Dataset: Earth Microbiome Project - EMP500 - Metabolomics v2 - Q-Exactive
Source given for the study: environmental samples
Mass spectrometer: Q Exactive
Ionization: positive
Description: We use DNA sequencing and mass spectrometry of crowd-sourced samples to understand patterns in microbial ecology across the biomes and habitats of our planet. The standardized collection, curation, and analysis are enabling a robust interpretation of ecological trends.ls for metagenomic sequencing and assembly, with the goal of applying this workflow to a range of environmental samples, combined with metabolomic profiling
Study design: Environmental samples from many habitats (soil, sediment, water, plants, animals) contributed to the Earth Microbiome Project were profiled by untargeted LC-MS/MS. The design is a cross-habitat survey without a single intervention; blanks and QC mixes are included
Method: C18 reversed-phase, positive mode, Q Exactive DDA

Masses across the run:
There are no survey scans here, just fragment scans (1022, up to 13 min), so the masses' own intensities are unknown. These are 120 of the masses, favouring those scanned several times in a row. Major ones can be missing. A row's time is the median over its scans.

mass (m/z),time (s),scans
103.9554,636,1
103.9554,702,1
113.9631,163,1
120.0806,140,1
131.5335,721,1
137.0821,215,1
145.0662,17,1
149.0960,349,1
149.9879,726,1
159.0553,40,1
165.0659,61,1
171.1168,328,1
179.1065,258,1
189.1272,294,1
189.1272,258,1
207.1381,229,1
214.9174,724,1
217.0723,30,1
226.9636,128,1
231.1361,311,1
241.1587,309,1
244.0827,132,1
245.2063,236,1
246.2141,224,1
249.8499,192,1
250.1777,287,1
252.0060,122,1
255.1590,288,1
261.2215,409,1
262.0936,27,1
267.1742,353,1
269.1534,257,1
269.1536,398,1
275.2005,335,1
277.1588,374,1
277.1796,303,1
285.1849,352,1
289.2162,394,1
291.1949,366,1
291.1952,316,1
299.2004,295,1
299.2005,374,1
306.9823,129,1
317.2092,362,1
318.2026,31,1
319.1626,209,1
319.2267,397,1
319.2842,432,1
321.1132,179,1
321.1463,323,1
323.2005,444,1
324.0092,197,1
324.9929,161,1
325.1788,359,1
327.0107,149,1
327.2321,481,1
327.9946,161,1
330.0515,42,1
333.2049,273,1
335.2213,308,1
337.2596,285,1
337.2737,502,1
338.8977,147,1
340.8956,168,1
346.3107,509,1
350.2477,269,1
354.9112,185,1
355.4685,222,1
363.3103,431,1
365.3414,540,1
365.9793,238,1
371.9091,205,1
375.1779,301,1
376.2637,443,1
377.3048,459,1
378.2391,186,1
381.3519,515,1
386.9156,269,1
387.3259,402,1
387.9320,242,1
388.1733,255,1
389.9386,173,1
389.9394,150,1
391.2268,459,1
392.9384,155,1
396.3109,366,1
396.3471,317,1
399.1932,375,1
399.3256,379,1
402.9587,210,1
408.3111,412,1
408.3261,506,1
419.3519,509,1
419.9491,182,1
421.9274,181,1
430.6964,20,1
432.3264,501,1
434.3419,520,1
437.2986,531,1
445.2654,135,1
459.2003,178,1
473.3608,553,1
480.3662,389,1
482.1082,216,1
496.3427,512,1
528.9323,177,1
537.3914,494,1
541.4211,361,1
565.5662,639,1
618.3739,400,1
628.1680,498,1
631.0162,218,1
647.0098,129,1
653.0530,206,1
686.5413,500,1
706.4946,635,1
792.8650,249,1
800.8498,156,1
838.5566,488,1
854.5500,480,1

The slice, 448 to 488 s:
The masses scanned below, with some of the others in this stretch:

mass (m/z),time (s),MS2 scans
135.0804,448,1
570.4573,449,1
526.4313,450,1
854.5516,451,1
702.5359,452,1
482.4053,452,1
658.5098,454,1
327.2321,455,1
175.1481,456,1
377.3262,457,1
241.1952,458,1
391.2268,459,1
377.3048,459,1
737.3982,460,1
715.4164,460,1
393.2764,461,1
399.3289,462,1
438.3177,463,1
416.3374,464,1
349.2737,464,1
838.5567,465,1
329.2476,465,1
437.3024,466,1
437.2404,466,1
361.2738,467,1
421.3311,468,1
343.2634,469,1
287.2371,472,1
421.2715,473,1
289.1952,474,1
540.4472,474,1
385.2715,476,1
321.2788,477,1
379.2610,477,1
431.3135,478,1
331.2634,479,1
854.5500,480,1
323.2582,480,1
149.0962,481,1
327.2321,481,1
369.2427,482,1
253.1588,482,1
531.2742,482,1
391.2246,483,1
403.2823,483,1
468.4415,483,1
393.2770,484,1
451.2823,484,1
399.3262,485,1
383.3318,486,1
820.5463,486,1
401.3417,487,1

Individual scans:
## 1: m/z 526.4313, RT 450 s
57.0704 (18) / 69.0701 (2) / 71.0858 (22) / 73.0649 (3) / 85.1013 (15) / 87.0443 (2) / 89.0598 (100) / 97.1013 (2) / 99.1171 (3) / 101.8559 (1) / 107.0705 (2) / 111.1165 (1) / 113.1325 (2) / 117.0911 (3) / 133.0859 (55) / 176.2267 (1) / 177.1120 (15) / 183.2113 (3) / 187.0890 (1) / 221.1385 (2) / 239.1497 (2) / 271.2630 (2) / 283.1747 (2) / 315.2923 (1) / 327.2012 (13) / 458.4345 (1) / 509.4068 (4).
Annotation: Tentatively CCCCCCCCCCCCCOCCOCCOCCOCCOCCOCCOCCO or a related isomer (C27H56O8, [M+NH4]+). Estimated probability 0.69. Class: Organooxygen compounds.
Peak assignments: m/z 57.0704 C4H9+; m/z 71.0858 C5H11+; m/z 85.1013 C6H13+; m/z 327.2012 C14H31O8+ loss of C13H29N

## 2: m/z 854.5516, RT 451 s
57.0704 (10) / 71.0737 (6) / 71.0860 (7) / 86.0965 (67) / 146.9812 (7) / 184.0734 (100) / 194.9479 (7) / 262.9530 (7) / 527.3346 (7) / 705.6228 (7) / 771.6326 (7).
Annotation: A weak lead: PC 38:6;O3, C46H80NO11P, [M+H]+. Estimated probability 0.60.
Peak assignments: m/z 57.0704 C4H9+; m/z 71.0860 C5H11+; m/z 86.0965 C5H12N+; m/z 184.0734 C5H15NO4P+; m/z 527.3346 C25H52O9P+

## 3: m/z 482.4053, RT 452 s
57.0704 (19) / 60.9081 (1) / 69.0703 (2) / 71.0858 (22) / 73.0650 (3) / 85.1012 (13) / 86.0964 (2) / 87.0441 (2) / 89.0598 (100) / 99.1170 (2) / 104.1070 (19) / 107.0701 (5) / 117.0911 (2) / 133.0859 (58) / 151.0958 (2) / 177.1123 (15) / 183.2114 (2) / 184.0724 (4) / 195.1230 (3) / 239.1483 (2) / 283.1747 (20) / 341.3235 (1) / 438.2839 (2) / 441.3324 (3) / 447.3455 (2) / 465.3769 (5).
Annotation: Ion C25H56NO7+, likely [M+NH4]+ of C25H52O7; structure open. Estimated probability 0.88.
Peak assignments: m/z 57.0704 C4H9+; m/z 71.0858 C5H11+; m/z 85.1012 C6H13+; m/z 107.0701 C4H11O3+; m/z 283.1747 C12H27O7+ loss of C13H29N
Structure candidates for C25H52O7 [M+NH4]+, most likely first: 0.28 CCCCCCCCCCCCCOCCOCCOCCOCCOCCOCCO; 0.06 CCCCCCCCCCCC(C)OCCOCCOCCOCCOCCOCCO (in silico); 0.66 none of these

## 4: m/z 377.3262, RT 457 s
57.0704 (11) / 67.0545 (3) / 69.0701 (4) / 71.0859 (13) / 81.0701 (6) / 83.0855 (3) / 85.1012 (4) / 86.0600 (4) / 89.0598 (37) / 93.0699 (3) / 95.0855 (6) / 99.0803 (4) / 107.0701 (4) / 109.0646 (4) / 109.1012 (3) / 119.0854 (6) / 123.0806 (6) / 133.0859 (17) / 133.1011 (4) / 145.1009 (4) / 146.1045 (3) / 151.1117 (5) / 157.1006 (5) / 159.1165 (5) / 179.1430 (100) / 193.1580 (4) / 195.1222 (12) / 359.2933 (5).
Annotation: Tentatively 2-[2-[2-(2-tridecoxyethoxy)ethoxy]ethoxy]ethanol, CCCCCCCCCCCCCOCCOCCOCCOCCO or a related isomer (C21H44O5, [M+H]+). Estimated probability 0.53. Class: Organooxygen compounds. This scan alone may not settle the call.
Peak assignments: m/z 57.0704 C4H9+; m/z 71.0859 C5H11+; m/z 81.0701 C6H9+; m/z 95.0855 C7H11+; m/z 107.0701 C4H11O3+; m/z 109.0646 C7H9O+; m/z 119.0854 C9H11+; m/z 123.0806 C8H11O+; m/z 145.1009 C11H13+; m/z 151.1117 C10H15O+; m/z 159.1165 C12H15+; m/z 179.1430 C12H19O+; m/z 195.1222 C8H19O5+ loss of C13H26

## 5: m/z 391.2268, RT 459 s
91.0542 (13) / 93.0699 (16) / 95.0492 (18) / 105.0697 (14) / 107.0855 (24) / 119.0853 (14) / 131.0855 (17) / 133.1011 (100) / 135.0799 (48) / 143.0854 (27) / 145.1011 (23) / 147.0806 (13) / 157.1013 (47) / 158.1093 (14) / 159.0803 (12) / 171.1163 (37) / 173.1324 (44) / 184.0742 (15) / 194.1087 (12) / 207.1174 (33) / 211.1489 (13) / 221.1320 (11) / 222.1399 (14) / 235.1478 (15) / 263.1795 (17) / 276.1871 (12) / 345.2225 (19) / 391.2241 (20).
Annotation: Tentative composition C26H31O3+. Estimated probability 0.57.
Peak assignments: m/z 91.0542 C7H7+; m/z 93.0699 C7H9+; m/z 95.0492 C6H7O+; m/z 105.0697 C8H9+; m/z 107.0855 C8H11+; m/z 119.0853 C9H11+; m/z 131.0855 C10H11+; m/z 133.1011 C10H13+; m/z 135.0799 C9H11O+; m/z 143.0854 C11H11+; m/z 145.1011 C11H13+; m/z 147.0806 C10H11O+; m/z 157.1013 C12H13+; m/z 158.1093 C12H14+•; m/z 159.0803 C11H11O+; m/z 171.1163 C13H15+; m/z 173.1324 C13H17+; m/z 194.1087 C15H14+•; m/z 207.1174 C16H15+ loss of C10H16O3; m/z 211.1489 C16H19+ loss of C10H12O3; m/z 221.1320 C17H17+ loss of C9H14O3; m/z 222.1399 C17H18+•; m/z 235.1478 C18H19+ loss of C8H12O3; m/z 263.1795 C20H23+ loss of C6H8O3; m/z 276.1871 C21H24+•; m/z 391.2241 C26H31O3+ precursor

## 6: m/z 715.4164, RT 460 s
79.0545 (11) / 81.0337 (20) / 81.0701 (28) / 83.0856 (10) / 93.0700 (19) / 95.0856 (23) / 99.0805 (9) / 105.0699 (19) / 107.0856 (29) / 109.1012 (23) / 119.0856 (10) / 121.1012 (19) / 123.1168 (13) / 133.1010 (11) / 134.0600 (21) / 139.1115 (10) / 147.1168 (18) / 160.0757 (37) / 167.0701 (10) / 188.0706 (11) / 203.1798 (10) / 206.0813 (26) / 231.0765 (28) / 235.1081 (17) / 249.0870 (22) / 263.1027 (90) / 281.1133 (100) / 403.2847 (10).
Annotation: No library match. Tentative formulas, best first: C39H59N2O10+, score 0.30. Small ions: 147.1168 C11H15+, 139.1115 C9H15O+, 133.1010 C10H13+, 123.1168 C9H15+, 121.1012 C9H13+, 119.0856 C9H11+, 109.1012 C8H13+, 107.0856 C8H11+, 105.0699 C8H9+, 99.0805 C6H11O+, 95.0856 C7H11+, 93.0700 C7H9+, 83.0856 C6H11+, 81.0701 C6H9+, 81.0337 C5H5O+, 79.0545 C6H7+.

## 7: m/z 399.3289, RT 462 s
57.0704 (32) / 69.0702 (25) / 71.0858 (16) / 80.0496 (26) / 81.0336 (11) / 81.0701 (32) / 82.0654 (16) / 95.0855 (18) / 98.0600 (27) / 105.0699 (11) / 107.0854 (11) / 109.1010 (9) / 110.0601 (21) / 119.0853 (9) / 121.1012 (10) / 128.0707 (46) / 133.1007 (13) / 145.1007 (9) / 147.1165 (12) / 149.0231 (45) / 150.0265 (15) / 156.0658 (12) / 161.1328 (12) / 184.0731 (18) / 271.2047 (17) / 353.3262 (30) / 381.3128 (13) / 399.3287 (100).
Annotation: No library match. No confident formula. Small ions: 161.1328 C12H17+, 156.0658 C7H10NO3+, 149.0231 C8H5O3+, 147.1165 C11H15+, 145.1007 C11H13+, 128.0707 C6H10NO2+, 121.1012 C9H13+, 119.0853 C9H11+, 110.0601 C6H8NO+, 109.1010 C8H13+, 107.0854 C8H11+, 105.0699 C8H9+, 98.0600 C5H8NO+, 95.0855 C7H11+, 82.0654 C5H8N+, 81.0701 C6H9+, 81.0336 C5H5O+, 80.0496 C5H6N+, 71.0858 C5H11+, 69.0702 C5H9+.

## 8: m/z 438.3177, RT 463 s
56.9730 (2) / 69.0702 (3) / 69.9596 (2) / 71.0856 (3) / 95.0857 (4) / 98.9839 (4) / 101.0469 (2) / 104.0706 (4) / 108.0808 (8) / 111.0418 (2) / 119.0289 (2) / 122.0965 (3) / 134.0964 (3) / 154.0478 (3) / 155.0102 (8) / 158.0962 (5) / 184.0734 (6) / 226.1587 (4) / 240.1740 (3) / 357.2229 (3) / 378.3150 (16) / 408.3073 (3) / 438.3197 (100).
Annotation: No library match. No confident formula. Mass differences fit CH2O to 408.3073. Small ions: 158.0962 C11H12N+, 134.0964 C9H12N+, 122.0965 C8H12N+, 108.0808 C7H10N+, 104.0706 C4H10NO2+, 95.0857 C7H11+, 71.0856 C5H11+, 69.0702 C5H9+.

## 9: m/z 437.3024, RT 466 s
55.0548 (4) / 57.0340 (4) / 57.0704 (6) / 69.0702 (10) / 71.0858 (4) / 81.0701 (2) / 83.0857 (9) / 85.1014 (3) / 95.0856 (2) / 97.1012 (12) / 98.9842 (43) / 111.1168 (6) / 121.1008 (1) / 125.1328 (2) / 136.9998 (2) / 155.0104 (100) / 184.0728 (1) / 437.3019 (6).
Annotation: A weak lead: LPA O-19:1, C22H45O6P, [M+H]+. Estimated probability 0.61.
Peak assignments: m/z 55.0548 C4H7+; m/z 57.0704 C4H9+; m/z 69.0702 C5H9+; m/z 83.0857 C6H11+; m/z 97.1012 C7H13+; m/z 98.9842 H4O4P+; m/z 111.1168 C8H15+; m/z 155.0104 C3H8O5P+; m/z 437.3019 C22H46O6P+ precursor

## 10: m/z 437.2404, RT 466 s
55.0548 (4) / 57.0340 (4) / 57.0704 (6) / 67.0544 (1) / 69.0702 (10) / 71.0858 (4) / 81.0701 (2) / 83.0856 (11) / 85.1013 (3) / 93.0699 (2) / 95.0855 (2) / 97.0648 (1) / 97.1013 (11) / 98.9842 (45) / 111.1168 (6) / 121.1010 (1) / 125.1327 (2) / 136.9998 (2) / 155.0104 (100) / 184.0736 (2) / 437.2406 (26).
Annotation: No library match. No confident formula. Small ions: 111.1168 C8H15+, 97.1013 C7H13+, 83.0856 C6H11+, 69.0702 C5H9+, 57.0704 C4H9+.

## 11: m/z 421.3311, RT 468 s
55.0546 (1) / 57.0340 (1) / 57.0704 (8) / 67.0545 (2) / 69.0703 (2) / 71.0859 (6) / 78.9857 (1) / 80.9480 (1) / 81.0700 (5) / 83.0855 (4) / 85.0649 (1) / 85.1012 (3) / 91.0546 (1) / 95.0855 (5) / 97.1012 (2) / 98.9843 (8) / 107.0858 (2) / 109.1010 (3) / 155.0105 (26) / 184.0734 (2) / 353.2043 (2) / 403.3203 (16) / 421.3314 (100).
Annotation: Tentative composition C26H45O4+. Another ion of the same compound would help confirm this. Estimated probability 0.81.
Peak assignments: m/z 55.0546 C4H7+; m/z 57.0340 C3H5O+; m/z 57.0704 C4H9+; m/z 67.0545 C5H7+; m/z 69.0703 C5H9+; m/z 71.0859 C5H11+; m/z 81.0700 C6H9+; m/z 83.0855 C6H11+; m/z 85.1012 C6H13+; m/z 91.0546 C7H7+; m/z 95.0855 C7H11+; m/z 97.1012 C7H13+; m/z 107.0858 C8H11+; m/z 109.1010 C8H13+; m/z 403.3203 C26H43O3+ loss of H2O; m/z 421.3314 C26H45O4+ precursor

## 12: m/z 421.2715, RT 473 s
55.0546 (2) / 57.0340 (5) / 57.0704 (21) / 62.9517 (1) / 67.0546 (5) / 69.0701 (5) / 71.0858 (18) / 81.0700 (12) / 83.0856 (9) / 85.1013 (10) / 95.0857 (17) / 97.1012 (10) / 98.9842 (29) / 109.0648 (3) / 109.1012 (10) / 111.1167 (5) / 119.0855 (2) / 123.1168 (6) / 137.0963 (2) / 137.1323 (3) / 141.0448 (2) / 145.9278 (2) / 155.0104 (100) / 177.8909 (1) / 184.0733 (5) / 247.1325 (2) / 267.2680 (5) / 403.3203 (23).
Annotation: Tentative composition C21H42O6P+. Estimated probability 0.74.
Peak assignments: m/z 57.0340 C3H5O+; m/z 57.0704 C4H9+; m/z 67.0546 C5H7+; m/z 69.0701 C5H9+; m/z 71.0858 C5H11+; m/z 81.0700 C6H9+; m/z 83.0856 C6H11+; m/z 85.1013 C6H13+; m/z 95.0857 C7H11+; m/z 97.1012 C7H13+; m/z 98.9842 H4O4P+; m/z 109.1012 C8H13+; m/z 111.1167 C8H15+; m/z 123.1168 C9H15+; m/z 155.0104 C3H8O5P+; m/z 267.2680 C18H35O+ loss of C3H7O5P
Structure candidates for C21H41O6P [M+H]+, most likely first: 0.41 CPA(18:0/0:0), CCCCCCCCCCCCCCCCCC(=O)OCC1COP(=O)(O)O1; 0.59 none of these

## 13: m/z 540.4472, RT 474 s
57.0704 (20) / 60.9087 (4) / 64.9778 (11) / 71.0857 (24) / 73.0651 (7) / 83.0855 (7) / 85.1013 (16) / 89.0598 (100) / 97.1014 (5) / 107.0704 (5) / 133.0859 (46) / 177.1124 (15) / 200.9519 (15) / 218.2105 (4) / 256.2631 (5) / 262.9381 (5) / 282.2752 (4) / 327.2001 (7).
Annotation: Tentatively CCCCCCCCCCCCCCOCCOCCOCCOCCOCCOCCOCCO or a related isomer (C28H58O8, [M+NH4]+). Estimated probability 0.62. Class: Organooxygen compounds.
Peak assignments: m/z 57.0704 C4H9+; m/z 71.0857 C5H11+; m/z 73.0651 C4H9O+; m/z 83.0855 C6H11+; m/z 85.1013 C6H13+; m/z 97.1014 C7H13+; m/z 107.0704 C4H11O3+; m/z 256.2631 C16H34NO+

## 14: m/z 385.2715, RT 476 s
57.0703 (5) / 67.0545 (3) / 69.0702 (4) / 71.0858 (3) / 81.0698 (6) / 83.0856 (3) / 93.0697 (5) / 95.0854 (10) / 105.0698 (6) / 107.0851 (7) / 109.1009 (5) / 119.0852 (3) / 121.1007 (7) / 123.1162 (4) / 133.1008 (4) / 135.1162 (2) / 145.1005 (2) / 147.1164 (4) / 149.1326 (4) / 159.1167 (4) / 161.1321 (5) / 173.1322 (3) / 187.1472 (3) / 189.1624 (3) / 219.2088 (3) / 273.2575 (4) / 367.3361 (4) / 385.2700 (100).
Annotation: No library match. Tentative formulas, best first: C23H38NaO3+, score 0.37. Small ions: 173.1322 C13H17+, 161.1321 C12H17+, 159.1167 C12H15+, 149.1326 C11H17+, 147.1164 C11H15+, 133.1008 C10H13+, 121.1007 C9H13+, 119.0852 C9H11+, 109.1009 C8H13+, 107.0851 C8H11+, 105.0698 C8H9+, 95.0854 C7H11+, 93.0697 C7H9+, 83.0856 C6H11+, 81.0698 C6H9+, 71.0858 C5H11+, 69.0702 C5H9+, 67.0545 C5H7+, 57.0703 C4H9+.

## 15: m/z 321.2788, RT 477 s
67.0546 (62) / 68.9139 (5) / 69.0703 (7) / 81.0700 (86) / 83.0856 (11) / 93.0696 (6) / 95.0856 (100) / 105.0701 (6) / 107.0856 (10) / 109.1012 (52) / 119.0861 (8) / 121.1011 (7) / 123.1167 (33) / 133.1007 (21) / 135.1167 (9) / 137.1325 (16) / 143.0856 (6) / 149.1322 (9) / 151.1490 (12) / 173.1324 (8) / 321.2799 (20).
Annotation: A weak lead: FA 20:2;O methyl ester, C21H38O3, [M+H-H2O]+. Estimated probability 0.83.
Peak assignments: m/z 67.0546 C5H7+; m/z 69.0703 C5H9+; m/z 81.0700 C6H9+; m/z 83.0856 C6H11+; m/z 93.0696 C7H9+; m/z 95.0856 C7H11+; m/z 105.0701 C8H9+; m/z 107.0856 C8H11+; m/z 109.1012 C8H13+; m/z 119.0861 C9H11+; m/z 121.1011 C9H13+; m/z 123.1167 C9H15+ loss of C12H22O2; m/z 133.1007 C10H13+ loss of C11H24O2; m/z 135.1167 C10H15+ loss of C11H22O2; m/z 137.1325 C10H17+ loss of C11H20O2; m/z 143.0856 C11H11+; m/z 149.1322 C11H17+ loss of C10H20O2; m/z 151.1490 C11H19+ loss of C10H18O2; m/z 173.1324 C13H17+; m/z 321.2799 C21H37O2+ precursor

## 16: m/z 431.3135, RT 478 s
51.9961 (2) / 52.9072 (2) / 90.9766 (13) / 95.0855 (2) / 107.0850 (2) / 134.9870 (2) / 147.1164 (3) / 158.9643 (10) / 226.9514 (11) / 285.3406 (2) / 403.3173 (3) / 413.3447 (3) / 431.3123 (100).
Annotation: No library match. No confident formula. Small ions: 147.1164 C11H15+, 95.0855 C7H11+.

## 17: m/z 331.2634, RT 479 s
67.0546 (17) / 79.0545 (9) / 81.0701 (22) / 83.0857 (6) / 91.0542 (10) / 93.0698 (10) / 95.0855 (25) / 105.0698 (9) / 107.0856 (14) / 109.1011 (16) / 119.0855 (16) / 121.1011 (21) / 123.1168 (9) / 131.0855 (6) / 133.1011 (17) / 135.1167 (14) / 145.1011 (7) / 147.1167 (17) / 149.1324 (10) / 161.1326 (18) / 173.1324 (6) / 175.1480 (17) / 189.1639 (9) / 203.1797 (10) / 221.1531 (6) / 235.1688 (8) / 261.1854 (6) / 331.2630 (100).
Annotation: A weak lead: FA 22:4;O, C22H36O3, [M+H-H2O]+. Estimated probability 0.84.
Peak assignments: m/z 67.0546 C5H7+; m/z 79.0545 C6H7+; m/z 81.0701 C6H9+; m/z 83.0857 C6H11+; m/z 91.0542 C7H7+; m/z 93.0698 C7H9+; m/z 95.0855 C7H11+; m/z 105.0698 C8H9+; m/z 107.0856 C8H11+; m/z 109.1011 C8H13+; m/z 119.0855 C9H11+; m/z 121.1011 C9H13+; m/z 123.1168 C9H15+; m/z 131.0855 C10H11+; m/z 133.1011 C10H13+ loss of C12H22O2; m/z 135.1167 C10H15+ loss of C12H20O2; m/z 145.1011 C11H13+ loss of C11H22O2; m/z 147.1167 C11H15+ loss of C11H20O2; m/z 149.1324 C11H17+ loss of C11H18O2; m/z 161.1326 C12H17+ loss of C10H18O2; m/z 173.1324 C13H17+ loss of C9H18O2; m/z 175.1480 C13H19+ loss of C9H16O2; m/z 189.1639 C14H21+ loss of C8H14O2; m/z 203.1797 C15H23+ loss of C7H12O2; m/z 221.1531 C14H21O2+ loss of C8H14; m/z 235.1688 C15H23O2+ loss of C7H12; m/z 261.1854 C17H25O2+ loss of C5H10; m/z 331.2630 C22H35O2+ precursor

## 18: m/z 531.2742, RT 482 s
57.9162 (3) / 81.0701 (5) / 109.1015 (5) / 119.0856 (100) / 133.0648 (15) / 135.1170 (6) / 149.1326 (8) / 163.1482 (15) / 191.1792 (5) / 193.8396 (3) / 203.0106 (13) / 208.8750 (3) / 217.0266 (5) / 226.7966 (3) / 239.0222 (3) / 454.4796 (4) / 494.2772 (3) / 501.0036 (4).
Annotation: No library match. No confident formula. Small ions: 163.1482 C12H19+, 149.1326 C11H17+, 135.1170 C10H15+, 119.0856 C9H11+.

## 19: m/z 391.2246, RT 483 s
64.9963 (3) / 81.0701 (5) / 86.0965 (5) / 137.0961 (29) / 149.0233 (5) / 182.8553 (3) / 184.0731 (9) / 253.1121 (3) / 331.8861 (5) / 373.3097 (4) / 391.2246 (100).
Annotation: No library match. No confident formula. Small ions: 137.0961 C9H13O+, 86.0965 C5H12N+, 81.0701 C6H9+.

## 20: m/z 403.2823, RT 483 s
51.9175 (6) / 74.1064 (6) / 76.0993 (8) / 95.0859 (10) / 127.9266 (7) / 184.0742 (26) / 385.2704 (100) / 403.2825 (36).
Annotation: Tentative composition C23H40NaO4+. This scan alone may not settle the call. Estimated probability 0.69.
Peak assignments: m/z 95.0859 C7H11+; m/z 385.2704 C23H38NaO3+ loss of H2O; m/z 403.2825 C23H40NaO4+ precursor

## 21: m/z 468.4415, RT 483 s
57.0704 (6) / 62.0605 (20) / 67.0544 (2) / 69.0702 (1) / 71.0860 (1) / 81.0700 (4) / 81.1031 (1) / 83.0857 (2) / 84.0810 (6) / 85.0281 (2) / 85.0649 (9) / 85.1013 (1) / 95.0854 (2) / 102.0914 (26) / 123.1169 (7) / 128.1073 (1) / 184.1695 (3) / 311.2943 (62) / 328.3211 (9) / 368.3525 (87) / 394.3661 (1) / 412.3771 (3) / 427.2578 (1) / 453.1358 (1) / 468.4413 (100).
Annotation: Likely CCCCCCCCCCCCCCCCCC(=O)OCCN1C(C)(C)CC(O)CC1(C)C or a close isomer (C29H57NO3, [M+H]+). Estimated probability 0.72. Class: Fatty Acyls.
Peak assignments: m/z 57.0704 C4H9+; m/z 62.0605 C2H8NO+; m/z 81.0700 C6H9+; m/z 84.0810 C5H10N+; m/z 85.0649 C5H9O+; m/z 102.0914 C5H12NO+; m/z 123.1169 C9H15+; m/z 311.2943 C20H39O2+ loss of C9H19NO; m/z 328.3211 C20H42NO2+ loss of C9H16O; m/z 368.3525 C23H46NO2+ loss of C6H12O; m/z 468.4413 C29H58NO3+ precursor

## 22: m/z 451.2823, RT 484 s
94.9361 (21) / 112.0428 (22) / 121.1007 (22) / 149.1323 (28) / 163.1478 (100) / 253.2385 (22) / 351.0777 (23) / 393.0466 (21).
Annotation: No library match. No confident formula. Small ions: 163.1478 C12H19+, 149.1323 C11H17+, 121.1007 C9H13+.

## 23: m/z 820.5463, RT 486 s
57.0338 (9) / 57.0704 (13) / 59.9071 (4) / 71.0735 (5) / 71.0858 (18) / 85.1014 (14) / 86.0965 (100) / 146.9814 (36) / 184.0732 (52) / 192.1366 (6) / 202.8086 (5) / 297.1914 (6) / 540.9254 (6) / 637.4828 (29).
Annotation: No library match. No confident formula. Small ions: 86.0965 C5H12N+, 85.1014 C6H13+, 71.0858 C5H11+, 57.0704 C4H9+, 57.0338 C3H5O+.

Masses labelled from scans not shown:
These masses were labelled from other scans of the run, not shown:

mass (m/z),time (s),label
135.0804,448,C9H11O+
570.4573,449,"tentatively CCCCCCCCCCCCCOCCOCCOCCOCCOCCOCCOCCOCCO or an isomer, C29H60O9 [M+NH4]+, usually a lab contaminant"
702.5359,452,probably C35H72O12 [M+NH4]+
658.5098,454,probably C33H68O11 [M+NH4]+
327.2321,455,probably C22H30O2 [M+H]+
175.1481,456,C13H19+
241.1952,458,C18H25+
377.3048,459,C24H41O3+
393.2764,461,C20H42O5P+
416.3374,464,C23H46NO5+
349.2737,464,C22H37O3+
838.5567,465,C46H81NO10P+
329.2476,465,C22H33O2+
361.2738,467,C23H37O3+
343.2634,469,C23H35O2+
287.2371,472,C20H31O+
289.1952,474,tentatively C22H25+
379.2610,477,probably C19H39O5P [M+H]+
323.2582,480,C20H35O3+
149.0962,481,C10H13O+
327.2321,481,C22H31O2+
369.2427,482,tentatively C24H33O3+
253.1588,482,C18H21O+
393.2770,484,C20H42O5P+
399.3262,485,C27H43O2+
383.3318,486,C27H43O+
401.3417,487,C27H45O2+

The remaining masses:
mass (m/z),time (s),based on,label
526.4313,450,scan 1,"tentatively CCCCCCCCCCCCCOCCOCCOCCOCCOCCOCCOCCO or an isomer, C27H56O8 [M+NH4]+, usually a lab contaminant"
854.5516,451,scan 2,"tentatively PC 38:6;O3, C46H80NO11P [M+H]+"
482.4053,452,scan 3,"probably C25H52O7 [M+NH4]+, in a PEG-type series, so probably a contaminant"
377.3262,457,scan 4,"tentatively 2-[2-[2-(2-tridecoxyethoxy)ethoxy]ethoxy]ethanol or an isomer, C21H44O5 [M+H]+, usually a lab contaminant"
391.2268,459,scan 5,tentatively C26H31O3+
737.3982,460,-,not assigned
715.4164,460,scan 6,not assigned
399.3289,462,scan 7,not assigned
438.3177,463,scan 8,not assigned
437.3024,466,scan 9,"tentatively LPA O-19:1, C22H45O6P [M+H]+"
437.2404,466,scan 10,not assigned
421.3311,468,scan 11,tentatively C26H45O4+
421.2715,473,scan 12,tentatively C21H42O6P+
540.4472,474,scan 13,"tentatively CCCCCCCCCCCCCCOCCOCCOCCOCCOCCOCCOCCO or an isomer, C28H58O8 [M+NH4]+, usually a lab contaminant"
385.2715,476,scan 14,not assigned
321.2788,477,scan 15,"tentatively FA 20:2;O methyl ester, C21H38O3 [M+H-H2O]+"
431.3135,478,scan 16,not assigned
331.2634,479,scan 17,"tentatively FA 22:4;O, C22H36O3 [M+H-H2O]+"
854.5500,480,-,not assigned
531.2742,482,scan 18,not assigned
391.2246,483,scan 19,not assigned
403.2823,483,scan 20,tentatively C23H40NaO4+
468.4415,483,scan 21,"likely CCCCCCCCCCCCCCCCCC(=O)OCCN1C(C)(C)CC(O)CC1(C)C or an isomer, C29H57NO3 [M+H]+, usually a lab contaminant"
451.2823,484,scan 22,not assigned
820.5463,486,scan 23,not assigned